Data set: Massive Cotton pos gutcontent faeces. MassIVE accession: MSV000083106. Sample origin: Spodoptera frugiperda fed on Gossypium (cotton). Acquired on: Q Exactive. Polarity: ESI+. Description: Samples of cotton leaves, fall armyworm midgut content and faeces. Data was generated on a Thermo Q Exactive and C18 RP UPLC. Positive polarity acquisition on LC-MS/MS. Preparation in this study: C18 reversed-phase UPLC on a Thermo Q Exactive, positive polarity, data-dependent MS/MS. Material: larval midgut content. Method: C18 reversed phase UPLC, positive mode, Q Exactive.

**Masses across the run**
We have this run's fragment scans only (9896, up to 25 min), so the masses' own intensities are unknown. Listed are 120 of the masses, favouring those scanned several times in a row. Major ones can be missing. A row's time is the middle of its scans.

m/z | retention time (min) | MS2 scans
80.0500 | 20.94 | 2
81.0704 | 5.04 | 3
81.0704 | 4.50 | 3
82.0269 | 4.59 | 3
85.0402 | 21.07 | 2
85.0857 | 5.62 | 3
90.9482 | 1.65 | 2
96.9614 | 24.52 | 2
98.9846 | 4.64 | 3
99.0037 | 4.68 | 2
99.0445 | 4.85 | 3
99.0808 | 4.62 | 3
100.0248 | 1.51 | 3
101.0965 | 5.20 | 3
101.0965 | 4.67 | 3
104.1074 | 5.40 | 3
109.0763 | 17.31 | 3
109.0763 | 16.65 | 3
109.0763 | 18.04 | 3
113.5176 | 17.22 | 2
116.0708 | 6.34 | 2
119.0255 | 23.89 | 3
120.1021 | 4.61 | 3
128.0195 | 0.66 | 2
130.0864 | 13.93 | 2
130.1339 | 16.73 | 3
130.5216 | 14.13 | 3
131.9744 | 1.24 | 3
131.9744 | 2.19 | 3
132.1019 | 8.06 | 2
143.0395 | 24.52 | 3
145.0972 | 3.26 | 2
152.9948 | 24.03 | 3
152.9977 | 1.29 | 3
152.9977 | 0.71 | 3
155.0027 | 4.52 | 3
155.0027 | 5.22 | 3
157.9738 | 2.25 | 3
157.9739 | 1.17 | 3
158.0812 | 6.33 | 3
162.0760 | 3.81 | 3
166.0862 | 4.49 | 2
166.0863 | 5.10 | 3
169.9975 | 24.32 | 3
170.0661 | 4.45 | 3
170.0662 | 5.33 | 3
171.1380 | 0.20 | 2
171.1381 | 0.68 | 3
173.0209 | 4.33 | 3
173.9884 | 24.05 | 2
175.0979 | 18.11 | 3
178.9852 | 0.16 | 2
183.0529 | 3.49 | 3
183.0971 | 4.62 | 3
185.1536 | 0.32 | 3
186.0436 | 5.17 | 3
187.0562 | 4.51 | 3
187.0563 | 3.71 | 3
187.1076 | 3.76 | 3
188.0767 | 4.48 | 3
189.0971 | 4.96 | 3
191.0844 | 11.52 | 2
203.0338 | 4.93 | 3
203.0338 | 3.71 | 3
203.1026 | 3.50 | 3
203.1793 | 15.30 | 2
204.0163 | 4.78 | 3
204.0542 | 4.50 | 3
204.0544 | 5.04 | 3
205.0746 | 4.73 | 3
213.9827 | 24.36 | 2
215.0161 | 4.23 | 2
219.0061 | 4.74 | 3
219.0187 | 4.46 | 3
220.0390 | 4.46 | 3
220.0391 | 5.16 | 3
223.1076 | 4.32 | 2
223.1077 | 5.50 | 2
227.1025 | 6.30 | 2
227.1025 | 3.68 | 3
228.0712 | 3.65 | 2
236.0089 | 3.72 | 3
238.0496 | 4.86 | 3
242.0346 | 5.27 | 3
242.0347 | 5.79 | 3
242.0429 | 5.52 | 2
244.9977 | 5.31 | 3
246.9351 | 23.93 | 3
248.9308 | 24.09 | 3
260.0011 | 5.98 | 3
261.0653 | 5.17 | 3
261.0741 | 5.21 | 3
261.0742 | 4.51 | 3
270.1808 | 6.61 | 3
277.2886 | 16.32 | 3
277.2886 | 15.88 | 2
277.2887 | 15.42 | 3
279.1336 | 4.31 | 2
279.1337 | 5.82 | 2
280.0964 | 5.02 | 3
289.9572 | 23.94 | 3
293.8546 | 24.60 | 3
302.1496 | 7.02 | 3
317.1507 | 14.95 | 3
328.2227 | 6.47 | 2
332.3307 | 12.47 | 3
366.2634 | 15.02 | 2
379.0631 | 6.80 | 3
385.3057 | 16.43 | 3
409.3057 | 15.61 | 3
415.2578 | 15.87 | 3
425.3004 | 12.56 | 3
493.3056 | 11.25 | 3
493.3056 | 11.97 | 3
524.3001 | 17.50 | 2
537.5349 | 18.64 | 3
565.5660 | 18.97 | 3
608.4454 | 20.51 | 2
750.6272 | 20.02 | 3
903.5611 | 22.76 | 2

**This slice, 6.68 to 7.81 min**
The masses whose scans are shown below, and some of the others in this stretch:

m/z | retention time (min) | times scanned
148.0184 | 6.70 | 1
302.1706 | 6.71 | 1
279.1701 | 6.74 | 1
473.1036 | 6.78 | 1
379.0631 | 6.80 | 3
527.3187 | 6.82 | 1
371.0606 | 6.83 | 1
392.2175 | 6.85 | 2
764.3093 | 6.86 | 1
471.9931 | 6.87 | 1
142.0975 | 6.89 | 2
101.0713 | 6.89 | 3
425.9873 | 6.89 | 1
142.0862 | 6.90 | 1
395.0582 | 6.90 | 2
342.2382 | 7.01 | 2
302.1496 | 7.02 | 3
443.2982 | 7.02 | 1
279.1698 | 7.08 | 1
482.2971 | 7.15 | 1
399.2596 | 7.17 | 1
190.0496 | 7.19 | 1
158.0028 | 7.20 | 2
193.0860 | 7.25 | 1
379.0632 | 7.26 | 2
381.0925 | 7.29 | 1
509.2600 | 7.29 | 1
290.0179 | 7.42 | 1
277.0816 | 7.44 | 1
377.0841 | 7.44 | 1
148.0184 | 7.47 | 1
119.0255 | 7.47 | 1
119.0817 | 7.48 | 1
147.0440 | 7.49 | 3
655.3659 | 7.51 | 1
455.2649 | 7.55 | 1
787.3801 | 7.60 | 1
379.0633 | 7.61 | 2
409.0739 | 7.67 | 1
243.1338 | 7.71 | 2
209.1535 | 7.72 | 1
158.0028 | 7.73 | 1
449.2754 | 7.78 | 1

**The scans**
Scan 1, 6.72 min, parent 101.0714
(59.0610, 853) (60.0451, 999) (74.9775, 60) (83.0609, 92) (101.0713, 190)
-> Composition C4H9N2O+; not identified further.
Peak formulas, by exact mass: 59.0610 = C2H7N2+ (C2H2O lost) | 60.0451 = C2H6NO+ (C2H3N lost) | 83.0609 = C4H7N2+ (H2O lost) | 101.0713 = C4H9N2O+ (precursor)

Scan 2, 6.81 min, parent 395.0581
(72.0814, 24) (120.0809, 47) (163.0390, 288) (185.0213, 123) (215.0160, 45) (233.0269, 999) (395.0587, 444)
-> [M+Na]+ of C15H16O11; best candidate, uncertain: 2-O-caffeoylglucaric acid, O=C(C=Cc1ccc(O)c(O)c1)OC(C(=O)O)C(O)C(O)C(O)C(=O)O.
Peak formulas, by exact mass: 163.0390 = C9H7O3+ | 185.0213 = C9H6NaO3+ | 215.0160 = C6H8NaO7+ (C9H8O4 lost) | 233.0269 = C6H10NaO8+ (C9H6O3 lost) | 395.0587 = C15H16NaO11+ (precursor)
Structure candidates for C15H16O11 [M+Na]+, most likely first: 2-O-caffeoylglucaric acid, O=C(C=Cc1ccc(O)c(O)c1)OC(C(=O)O)C(O)C(O)C(O)C(=O)O (0.59) | O=C(C=Cc1ccc(O)c(O)c1)OC(=O)C(O)C(O)C(O)C(O)C(=O)O (0.04) | other (0.37)

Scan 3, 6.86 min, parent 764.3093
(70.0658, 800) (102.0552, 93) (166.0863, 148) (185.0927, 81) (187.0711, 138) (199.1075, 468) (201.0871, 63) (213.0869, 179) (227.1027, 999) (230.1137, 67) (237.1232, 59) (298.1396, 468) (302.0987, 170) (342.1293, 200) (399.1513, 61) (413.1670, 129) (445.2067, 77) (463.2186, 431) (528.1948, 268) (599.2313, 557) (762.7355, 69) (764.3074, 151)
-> Low-mass fragments fit 102.0552 C4H8NO2+, 70.0658 C4H8N+. Possible markers: 70.0658 (proline immonium). No formula scored well. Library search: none.

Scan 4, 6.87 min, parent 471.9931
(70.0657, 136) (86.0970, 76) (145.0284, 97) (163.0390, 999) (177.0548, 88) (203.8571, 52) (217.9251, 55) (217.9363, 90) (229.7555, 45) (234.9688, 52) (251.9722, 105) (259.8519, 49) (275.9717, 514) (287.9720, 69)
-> Low-mass fragments fit 86.0970 C5H12N+, 70.0657 C4H8N+. No formula scored well. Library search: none.

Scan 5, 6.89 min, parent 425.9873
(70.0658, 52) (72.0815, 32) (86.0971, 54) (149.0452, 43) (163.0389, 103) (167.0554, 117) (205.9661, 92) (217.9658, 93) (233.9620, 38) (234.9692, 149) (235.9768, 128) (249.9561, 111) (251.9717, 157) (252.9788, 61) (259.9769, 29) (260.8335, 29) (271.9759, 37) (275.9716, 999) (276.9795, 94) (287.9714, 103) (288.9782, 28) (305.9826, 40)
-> Likely inorganic or metal-containing ion.

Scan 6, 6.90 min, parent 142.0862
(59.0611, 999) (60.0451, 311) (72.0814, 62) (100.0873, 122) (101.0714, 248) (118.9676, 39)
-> Best ion formula, uncertain: C7H12NO2+. Some main peaks are unassigned, so the spectrum may be mixed.

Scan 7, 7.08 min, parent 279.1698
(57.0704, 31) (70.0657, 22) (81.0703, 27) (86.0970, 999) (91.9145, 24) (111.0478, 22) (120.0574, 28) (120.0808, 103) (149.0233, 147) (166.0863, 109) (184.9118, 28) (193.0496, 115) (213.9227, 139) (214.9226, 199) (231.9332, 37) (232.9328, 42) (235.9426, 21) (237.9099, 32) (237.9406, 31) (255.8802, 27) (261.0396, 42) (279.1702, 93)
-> C15H23N2O3+; most likely C15H22N2O3 as [M+H]+. No structure assigned. Class: Carboxylic acids and derivatives.
Peak formulas, by exact mass: 86.0970 = C5H12N+ (C10H11NO3 lost) | 120.0808 = C8H10N+ (C7H13NO3 lost) | 149.0233 = C8H5O3+ (C7H18N2 lost) | 166.0863 = C9H12NO2+ (C6H11NO lost) | 279.1702 = C15H23N2O3+ (precursor)
Structure candidates for C15H22N2O3 [M+H]+, most likely first: H-Leu-Phe-OH, CC(C)CC(N)C(=O)NC(Cc1ccccc1)C(=O)O (0.08) | H-Ile-Phe, CCC(C)C(N)C(=O)NC(Cc1ccccc1)C(=O)O (0.04) | other (0.88)

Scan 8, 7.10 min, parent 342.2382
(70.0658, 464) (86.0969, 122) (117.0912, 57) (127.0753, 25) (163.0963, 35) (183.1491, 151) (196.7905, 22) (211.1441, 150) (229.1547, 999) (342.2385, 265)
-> C17H31N3O4, seen as [M+H]+. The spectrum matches diprotin A, CCC(C)C(N)C(=O)N1CCCC1C(=O)NC(C(=O)O)C(C)CC (MSI level 2). A positional isomer or stereoisomer could give the same spectrum.
Peak formulas, by exact mass: 70.0658 = C4H8N+ | 86.0969 = C5H12N+ | 183.1491 = C10H19N2O+ (C7H13NO3 lost) | 211.1441 = C11H19N2O2+ (C6H13NO2 lost) | 229.1547 = C11H21N2O3+ (C6H11NO lost) | 342.2385 = C17H32N3O4+ (precursor)

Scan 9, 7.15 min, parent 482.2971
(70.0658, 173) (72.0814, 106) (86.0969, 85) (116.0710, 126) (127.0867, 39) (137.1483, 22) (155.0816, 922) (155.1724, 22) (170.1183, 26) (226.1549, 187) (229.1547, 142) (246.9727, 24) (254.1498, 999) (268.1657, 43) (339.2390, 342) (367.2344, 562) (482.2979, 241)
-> C23H40N5O6+; most likely C23H39N5O6 as [M+H]+. No structure assigned.
Peak formulas, by exact mass: 70.0658 = C4H8N+ | 72.0814 = C4H10N+ | 86.0969 = C5H12N+ | 116.0710 = C5H10NO2+ | 155.0816 = C7H11N2O2+ | 226.1549 = C11H20N3O2+ | 229.1547 = C11H21N2O3+ | 254.1498 = C12H20N3O3+ | 268.1657 = C13H22N3O3+ | 339.2390 = C17H31N4O3+ (C6H9NO3 lost) | 367.2344 = C18H31N4O4+ (C5H9NO2 lost) | 482.2979 = C23H40N5O6+ (precursor)

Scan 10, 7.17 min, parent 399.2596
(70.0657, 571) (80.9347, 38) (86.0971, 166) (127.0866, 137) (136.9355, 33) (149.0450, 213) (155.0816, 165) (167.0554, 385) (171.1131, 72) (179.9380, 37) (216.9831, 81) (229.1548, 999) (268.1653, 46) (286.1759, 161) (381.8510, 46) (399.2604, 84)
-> C19H35N4O5+; most likely C19H34N4O5 as [M+H]+. No structure assigned.
Peak formulas, by exact mass: 70.0657 = C4H8N+ | 86.0971 = C5H12N+ | 127.0866 = C6H11N2O+ | 149.0450 = C5H9O5+ | 155.0816 = C7H11N2O2+ | 171.1131 = C8H15N2O2+ | 229.1548 = C11H21N2O3+ (C8H14N2O2 lost) | 268.1653 = C13H22N3O3+ (C6H13NO2 lost) | 286.1759 = C13H24N3O4+ (C6H11NO lost) | 399.2604 = C19H35N4O5+ (precursor)
Structure candidates for C19H34N4O5 [M+H]+, most likely first: CC(C)CC(N)C(=O)NCC(=O)N1CCCC1C(=O)NC(CC(C)C)C(=O)O (in silico) (0.04) | CCC(C)C(NC(=O)C1CCCN1C(=O)CNC(=O)C(N)CC(C)C)C(=O)O (in silico) (0.03) | CCC(C)C(N)C(=O)NCC(=O)N1CCCC1C(=O)NC(CC(C)C)C(=O)O (in silico) (0.03) | other (0.90)

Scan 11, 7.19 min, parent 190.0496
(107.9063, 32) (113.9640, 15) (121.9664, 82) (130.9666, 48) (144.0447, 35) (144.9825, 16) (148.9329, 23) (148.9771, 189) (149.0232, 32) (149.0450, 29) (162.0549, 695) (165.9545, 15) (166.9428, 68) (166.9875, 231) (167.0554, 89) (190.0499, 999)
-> C10H8NO3+; most likely C10H7NO3 as [M+H]+. No structure assigned.
Peak formulas, by exact mass: 144.0447 = C9H6NO+ (CH2O2 lost) | 149.0232 = C8H5O3+ (C2H3N lost) | 162.0549 = C9H8NO2+ (CO lost) | 190.0499 = C10H8NO3+ (precursor)
Structure candidates for C10H7NO3 [M+H]+, most likely first: Kynurenic acid, O=C(O)c1cc(=O)c2ccccc2[nH]1 (0.36) | 8-hydroxy-2-quinolinecarboxylic acid, O=C(O)c1ccc2cccc(O)c2n1 (0.21) | other (0.43)

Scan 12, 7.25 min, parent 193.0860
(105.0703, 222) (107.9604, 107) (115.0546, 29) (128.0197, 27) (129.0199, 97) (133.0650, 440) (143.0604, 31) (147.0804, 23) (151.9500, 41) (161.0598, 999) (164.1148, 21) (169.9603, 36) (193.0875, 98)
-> Composition C11H13O3+; not identified further.
Peak formulas, by exact mass: 105.0703 = C8H9+ (C3H4O3 lost) | 133.0650 = C9H9O+ (C2H4O2 lost) | 161.0598 = C10H9O2+ (CH4O lost) | 193.0875 = C11H13O3+ (precursor)

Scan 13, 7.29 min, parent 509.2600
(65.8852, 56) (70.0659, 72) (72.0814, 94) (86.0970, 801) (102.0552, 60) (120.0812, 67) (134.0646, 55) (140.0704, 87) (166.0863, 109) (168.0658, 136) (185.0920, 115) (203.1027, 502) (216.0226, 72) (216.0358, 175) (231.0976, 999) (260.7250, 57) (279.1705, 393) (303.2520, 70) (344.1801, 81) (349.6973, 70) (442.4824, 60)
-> C24H37N4O8+; most likely C24H36N4O8 as [M+H]+. No structure assigned.
Peak formulas, by exact mass: 70.0659 = C4H8N+ | 72.0814 = C4H10N+ | 86.0970 = C5H12N+ | 102.0552 = C4H8NO2+ | 120.0812 = C8H10N+ | 140.0704 = C7H10NO2+ | 166.0863 = C9H12NO2+ | 168.0658 = C8H10NO3+ | 185.0920 = C8H13N2O3+ | 203.1027 = C8H15N2O4+ | 231.0976 = C9H15N2O5+ | 279.1705 = C15H23N2O3+
Structure candidates for C24H36N4O8 [M+H]+, most likely first: CC(C)CC(NC(=O)C(CCC(=O)O)NC(=O)C(N)C(C)O)C(=O)NC(Cc1ccccc1)C(=O)O (in silico) (0.11) | CCC(C)C(NC(=O)C(CCC(=O)O)NC(=O)C(N)C(C)O)C(=O)NC(Cc1ccccc1)C(=O)O (in silico) (0.07) | other (0.82)

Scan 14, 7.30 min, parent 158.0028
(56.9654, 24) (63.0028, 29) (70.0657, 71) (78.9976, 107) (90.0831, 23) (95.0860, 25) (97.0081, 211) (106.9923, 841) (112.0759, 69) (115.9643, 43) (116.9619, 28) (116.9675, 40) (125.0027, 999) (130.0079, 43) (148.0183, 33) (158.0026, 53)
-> No formula scored well. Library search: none.

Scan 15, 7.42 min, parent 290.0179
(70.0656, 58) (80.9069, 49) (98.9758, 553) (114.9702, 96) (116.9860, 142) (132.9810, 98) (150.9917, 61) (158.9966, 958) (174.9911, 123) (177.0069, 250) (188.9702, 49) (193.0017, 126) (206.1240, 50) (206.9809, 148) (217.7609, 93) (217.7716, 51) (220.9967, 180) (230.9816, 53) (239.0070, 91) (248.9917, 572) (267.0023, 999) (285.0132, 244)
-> Likely metal adduct ion.

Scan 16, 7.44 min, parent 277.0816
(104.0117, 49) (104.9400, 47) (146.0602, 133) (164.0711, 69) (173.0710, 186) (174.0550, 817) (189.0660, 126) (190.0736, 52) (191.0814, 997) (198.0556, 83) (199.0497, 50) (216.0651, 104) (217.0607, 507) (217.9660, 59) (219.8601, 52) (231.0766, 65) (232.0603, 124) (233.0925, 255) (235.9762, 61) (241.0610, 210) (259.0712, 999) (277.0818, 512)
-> C13H13N2O5+; most likely C13H12N2O5 as [M+H]+. No structure assigned.
Peak formulas, by exact mass: 146.0602 = C9H8NO+ (C4H5NO4 lost) | 164.0711 = C9H10NO2+ (C4H3NO3 lost) | 173.0710 = C10H9N2O+ (C3H4O4 lost) | 174.0550 = C10H8NO2+ (C3H5NO3 lost) | 189.0660 = C10H9N2O2+ (C3H4O3 lost) | 191.0814 = C10H11N2O2+ (C3H2O3 lost) | 198.0556 = C12H8NO2+ (CH5NO3 lost) | 199.0497 = C11H7N2O2+ (C2H6O3 lost) | 216.0651 = C12H10NO3+ (CH3NO2 lost) | 217.0607 = C11H9N2O3+ (C2H4O2 lost) | 231.0766 = C12H11N2O3+ (CH2O2 lost) | 232.0603 = C12H10NO4+ (CH3NO lost) | 233.0925 = C12H13N2O3+ (CO2 lost) | 241.0610 = C13H9N2O3+ (2 H2O lost) | 259.0712 = C13H11N2O4+ (H2O lost) | 277.0818 = C13H13N2O5+ (precursor)

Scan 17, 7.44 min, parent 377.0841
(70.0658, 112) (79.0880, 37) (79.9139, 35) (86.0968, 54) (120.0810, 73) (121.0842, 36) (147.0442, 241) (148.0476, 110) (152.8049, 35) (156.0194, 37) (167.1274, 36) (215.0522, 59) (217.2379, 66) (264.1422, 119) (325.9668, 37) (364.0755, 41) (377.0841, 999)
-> Low-mass fragments fit 120.0810 C8H10N+, 86.0968 C5H12N+, 70.0658 C4H8N+. Possible markers: 120.0810 (phenylalanine immonium), 86.0968 (leucine or isoleucine immonium), 70.0658 (proline immonium). No formula scored well. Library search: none.

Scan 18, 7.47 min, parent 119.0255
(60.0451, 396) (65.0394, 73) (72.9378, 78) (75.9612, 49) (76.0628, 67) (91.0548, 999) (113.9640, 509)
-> No formula scored well. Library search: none.

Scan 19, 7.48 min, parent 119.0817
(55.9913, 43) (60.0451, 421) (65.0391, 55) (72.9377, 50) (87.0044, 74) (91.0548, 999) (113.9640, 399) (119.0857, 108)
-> Best ion formula, uncertain: C4H11N2O2+.

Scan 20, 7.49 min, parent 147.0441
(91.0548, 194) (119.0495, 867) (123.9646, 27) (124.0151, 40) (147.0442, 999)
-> Composition C9H7O2+; not identified further.
Peak formulas, by exact mass: 91.0548 = C7H7+ (C2O2 lost) | 119.0495 = C8H7O+ (CO lost) | 147.0442 = C9H7O2+ (precursor)

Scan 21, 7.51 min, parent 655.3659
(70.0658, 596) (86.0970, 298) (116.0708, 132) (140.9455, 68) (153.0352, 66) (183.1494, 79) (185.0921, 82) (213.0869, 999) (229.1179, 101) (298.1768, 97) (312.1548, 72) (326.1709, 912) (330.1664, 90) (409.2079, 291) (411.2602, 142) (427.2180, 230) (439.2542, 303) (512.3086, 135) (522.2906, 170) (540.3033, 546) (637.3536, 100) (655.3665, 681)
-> C30H51N6O10+; most likely C30H50N6O10 as [M+H]+. No structure assigned.
Peak formulas, by exact mass: 70.0658 = C4H8N+ | 86.0970 = C5H12N+ | 116.0708 = C5H10NO2+ | 183.1494 = C10H19N2O+ | 185.0921 = C8H13N2O3+ | 213.0869 = C9H13N2O4+ | 298.1768 = C14H24N3O4+ | 330.1664 = C14H24N3O6+ | 439.2542 = C20H39O10+ | 512.3086 = C24H42N5O7+ (C6H9NO3 lost) | 522.2906 = C22H42N4O10+• | 540.3033 = C25H42N5O8+ (C5H9NO2 lost) | 655.3665 = C30H51N6O10+ (precursor)

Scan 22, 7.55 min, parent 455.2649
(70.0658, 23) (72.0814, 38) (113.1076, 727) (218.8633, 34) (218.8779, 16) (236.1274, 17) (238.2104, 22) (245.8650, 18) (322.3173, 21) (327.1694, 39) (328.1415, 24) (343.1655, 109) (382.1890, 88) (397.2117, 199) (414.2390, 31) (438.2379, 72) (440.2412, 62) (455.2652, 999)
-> Best ion formula, uncertain: C25H35N4O4+.
Peak formulas, by exact mass: 72.0814 = C4H10N+ | 113.1076 = C6H13N2+ | 343.1655 = C19H23N2O4+ (C6H12N2 lost) | 382.1890 = C22H26N2O4+• | 397.2117 = C23H29N2O4+ (C2H6N2 lost) | 414.2390 = C23H32N3O4+ (C2H3N lost) | 455.2652 = C25H35N4O4+ (precursor)

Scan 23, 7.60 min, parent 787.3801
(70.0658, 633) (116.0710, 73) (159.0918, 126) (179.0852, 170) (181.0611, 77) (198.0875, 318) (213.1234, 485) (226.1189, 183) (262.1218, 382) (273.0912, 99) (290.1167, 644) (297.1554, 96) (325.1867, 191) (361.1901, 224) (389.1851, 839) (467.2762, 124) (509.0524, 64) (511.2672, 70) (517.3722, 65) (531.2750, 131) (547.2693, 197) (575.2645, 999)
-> Best ion formula, uncertain: C37H55N8O9S+.
Peak formulas, by exact mass: 70.0658 = C4H8N+ | 116.0710 = C5H10NO2+ | 159.0918 = C10H11N2+ | 198.0875 = C8H12N3O3+ | 213.1234 = C10H17N2O3+ | 226.1189 = C10H16N3O3+

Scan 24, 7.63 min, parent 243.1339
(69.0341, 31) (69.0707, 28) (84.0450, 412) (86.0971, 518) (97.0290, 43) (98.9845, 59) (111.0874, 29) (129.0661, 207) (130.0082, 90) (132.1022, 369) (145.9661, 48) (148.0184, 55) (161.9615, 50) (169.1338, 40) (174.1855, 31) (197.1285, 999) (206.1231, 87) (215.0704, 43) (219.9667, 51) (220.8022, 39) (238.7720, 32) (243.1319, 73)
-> C11H19N2O4+; most likely C11H18N2O4 as [M+H]+. No structure assigned.
Peak formulas, by exact mass: 84.0450 = C4H6NO+ (C7H13NO3 lost) | 86.0971 = C5H12N+ (C6H7NO4 lost) | 97.0290 = C5H5O2+ (C6H14N2O2 lost) | 129.0661 = C5H9N2O2+ (C6H10O2 lost) | 132.1022 = C6H14NO2+ (C5H5NO2 lost) | 169.1338 = C9H17N2O+ (C2H2O3 lost) | 197.1285 = C10H17N2O2+ (CH2O2 lost) | 243.1319 = C11H19N2O4+ (precursor)
Structure candidates for C11H18N2O4 [M+H]+, most likely first: 3-(5-butan-2-yl-3,6-dioxopiperazin-2-yl)propanoic acid, CCC(C)C1NC(=O)C(CCC(=O)O)NC1=O (0.07) | PyroglutamylIsoleucine, CCC(C)C(NC(=O)C1CCC(=O)N1)C(=O)O (0.06) | Pyroglutamylleucine, CC(C)CC(NC(=O)C1CCC(=O)N1)C(=O)O (0.05) | other (0.82)

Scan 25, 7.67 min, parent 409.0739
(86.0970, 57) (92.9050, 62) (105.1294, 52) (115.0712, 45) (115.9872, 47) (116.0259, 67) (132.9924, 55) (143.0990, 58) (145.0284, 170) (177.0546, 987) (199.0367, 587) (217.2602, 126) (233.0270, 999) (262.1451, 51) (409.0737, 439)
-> O-Feruloylgalactaric acid, COc1cc(C=CC(=O)OC(C(=O)O)C(O)C(O)C(O)C(=O)O)ccc1O or a close isomer (C16H18O11, [M+Na]+). Class: Organooxygen compounds.
Peak formulas, by exact mass: 145.0284 = C9H5O2+ | 177.0546 = C10H9O3+ | 199.0367 = C10H8NaO3+ | 233.0270 = C6H10NaO8+ (C10H8O3 lost) | 409.0737 = C16H18NaO11+ (precursor)
Structure candidates for C16H18O11 [M+Na]+, most likely first: O-Feruloylgalactaric acid, COc1cc(C=CC(=O)OC(C(=O)O)C(O)C(O)C(O)C(=O)O)ccc1O (0.47) | other (0.53)

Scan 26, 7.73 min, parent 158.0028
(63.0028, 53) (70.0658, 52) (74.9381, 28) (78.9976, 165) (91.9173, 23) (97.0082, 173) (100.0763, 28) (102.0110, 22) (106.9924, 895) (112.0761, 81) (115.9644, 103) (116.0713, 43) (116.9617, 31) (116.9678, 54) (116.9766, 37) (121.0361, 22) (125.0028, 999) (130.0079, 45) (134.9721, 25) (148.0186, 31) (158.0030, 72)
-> No formula scored well. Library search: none.

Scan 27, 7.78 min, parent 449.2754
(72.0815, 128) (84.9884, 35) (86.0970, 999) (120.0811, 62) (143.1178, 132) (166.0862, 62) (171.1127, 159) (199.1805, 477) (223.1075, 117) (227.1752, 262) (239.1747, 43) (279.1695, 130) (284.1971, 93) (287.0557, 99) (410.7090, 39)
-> Tentatively CC(C)CC(N)C(=O)NC(CC(C)C)C(=O)NCC(=O)NC(Cc1ccccc1)C(=O)O or a related isomer (C23H36N4O5, [M+H]+).
Peak formulas, by exact mass: 72.0815 = C4H10N+ | 86.0970 = C5H12N+ | 120.0811 = C8H10N+ | 143.1178 = C7H15N2O+ | 166.0862 = C9H12NO2+ | 171.1127 = C8H15N2O2+ | 199.1805 = C11H23N2O+ | 223.1075 = C11H15N2O3+ | 227.1752 = C12H23N2O2+ | 284.1971 = C14H26N3O3+ (C9H11NO2 lost)

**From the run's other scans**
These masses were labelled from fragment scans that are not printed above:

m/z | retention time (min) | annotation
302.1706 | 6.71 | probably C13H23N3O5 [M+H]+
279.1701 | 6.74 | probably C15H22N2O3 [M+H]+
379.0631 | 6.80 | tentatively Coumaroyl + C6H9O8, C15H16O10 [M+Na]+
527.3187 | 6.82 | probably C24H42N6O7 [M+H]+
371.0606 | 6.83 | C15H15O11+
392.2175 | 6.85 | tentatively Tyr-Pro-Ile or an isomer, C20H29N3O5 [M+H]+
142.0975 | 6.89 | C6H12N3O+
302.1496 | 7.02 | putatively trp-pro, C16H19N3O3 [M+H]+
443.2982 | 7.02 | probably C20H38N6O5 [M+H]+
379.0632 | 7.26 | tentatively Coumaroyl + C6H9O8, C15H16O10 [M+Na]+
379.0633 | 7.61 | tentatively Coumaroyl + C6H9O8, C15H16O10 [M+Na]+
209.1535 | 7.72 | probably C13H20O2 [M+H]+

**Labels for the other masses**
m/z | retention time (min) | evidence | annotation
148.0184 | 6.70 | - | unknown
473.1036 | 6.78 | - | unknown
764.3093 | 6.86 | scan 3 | unknown
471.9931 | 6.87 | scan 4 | unknown
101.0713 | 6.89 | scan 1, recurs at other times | C4H9N2O+ (perhaps background, or a peak's tail)
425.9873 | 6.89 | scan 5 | probably an inorganic or metal-containing ion
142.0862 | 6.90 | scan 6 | tentatively C7H12NO2+ (the spectrum may be mixed)
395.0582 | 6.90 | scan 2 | tentatively 2-O-caffeoylglucaric acid, C15H16O11 [M+Na]+
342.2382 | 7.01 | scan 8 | putatively diprotin A or an isomer, C17H31N3O4 [M+H]+
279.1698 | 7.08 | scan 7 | probably C15H22N2O3 [M+H]+
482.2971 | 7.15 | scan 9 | probably C23H39N5O6 [M+H]+
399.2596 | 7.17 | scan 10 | probably C19H34N4O5 [M+H]+
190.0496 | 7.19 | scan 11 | probably C10H7NO3 [M+H]+
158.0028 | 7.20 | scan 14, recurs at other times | unknown (perhaps background, or a peak's tail)
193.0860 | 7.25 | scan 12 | C11H13O3+
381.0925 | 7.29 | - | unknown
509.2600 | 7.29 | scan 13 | probably C24H36N4O8 [M+H]+
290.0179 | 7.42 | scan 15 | probably a metal adduct ion
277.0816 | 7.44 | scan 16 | probably C13H12N2O5 [M+H]+
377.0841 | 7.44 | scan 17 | unknown
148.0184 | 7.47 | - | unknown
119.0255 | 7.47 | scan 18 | unknown
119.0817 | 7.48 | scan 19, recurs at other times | tentatively C4H11N2O2+ (perhaps background, or a peak's tail)
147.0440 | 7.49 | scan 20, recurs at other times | C9H7O2+ (perhaps background, or a peak's tail)
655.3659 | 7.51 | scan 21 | probably C30H50N6O10 [M+H]+
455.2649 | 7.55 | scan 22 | tentatively C25H35N4O4+
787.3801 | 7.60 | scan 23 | tentatively C37H55N8O9S+
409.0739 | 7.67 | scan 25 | O-Feruloylgalactaric acid or an isomer, C16H18O11 [M+Na]+
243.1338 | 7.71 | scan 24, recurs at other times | probably C11H18N2O4 [M+H]+ (perhaps background, or a peak's tail)
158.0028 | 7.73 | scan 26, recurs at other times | unknown (perhaps background, or a peak's tail)
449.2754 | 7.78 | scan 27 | tentatively CC(C)CC(N)C(=O)NC(CC(C)C)C(=O)NCC(=O)NC(Cc1ccccc1)C(=O)O or an isomer, C23H36N4O5 [M+H]+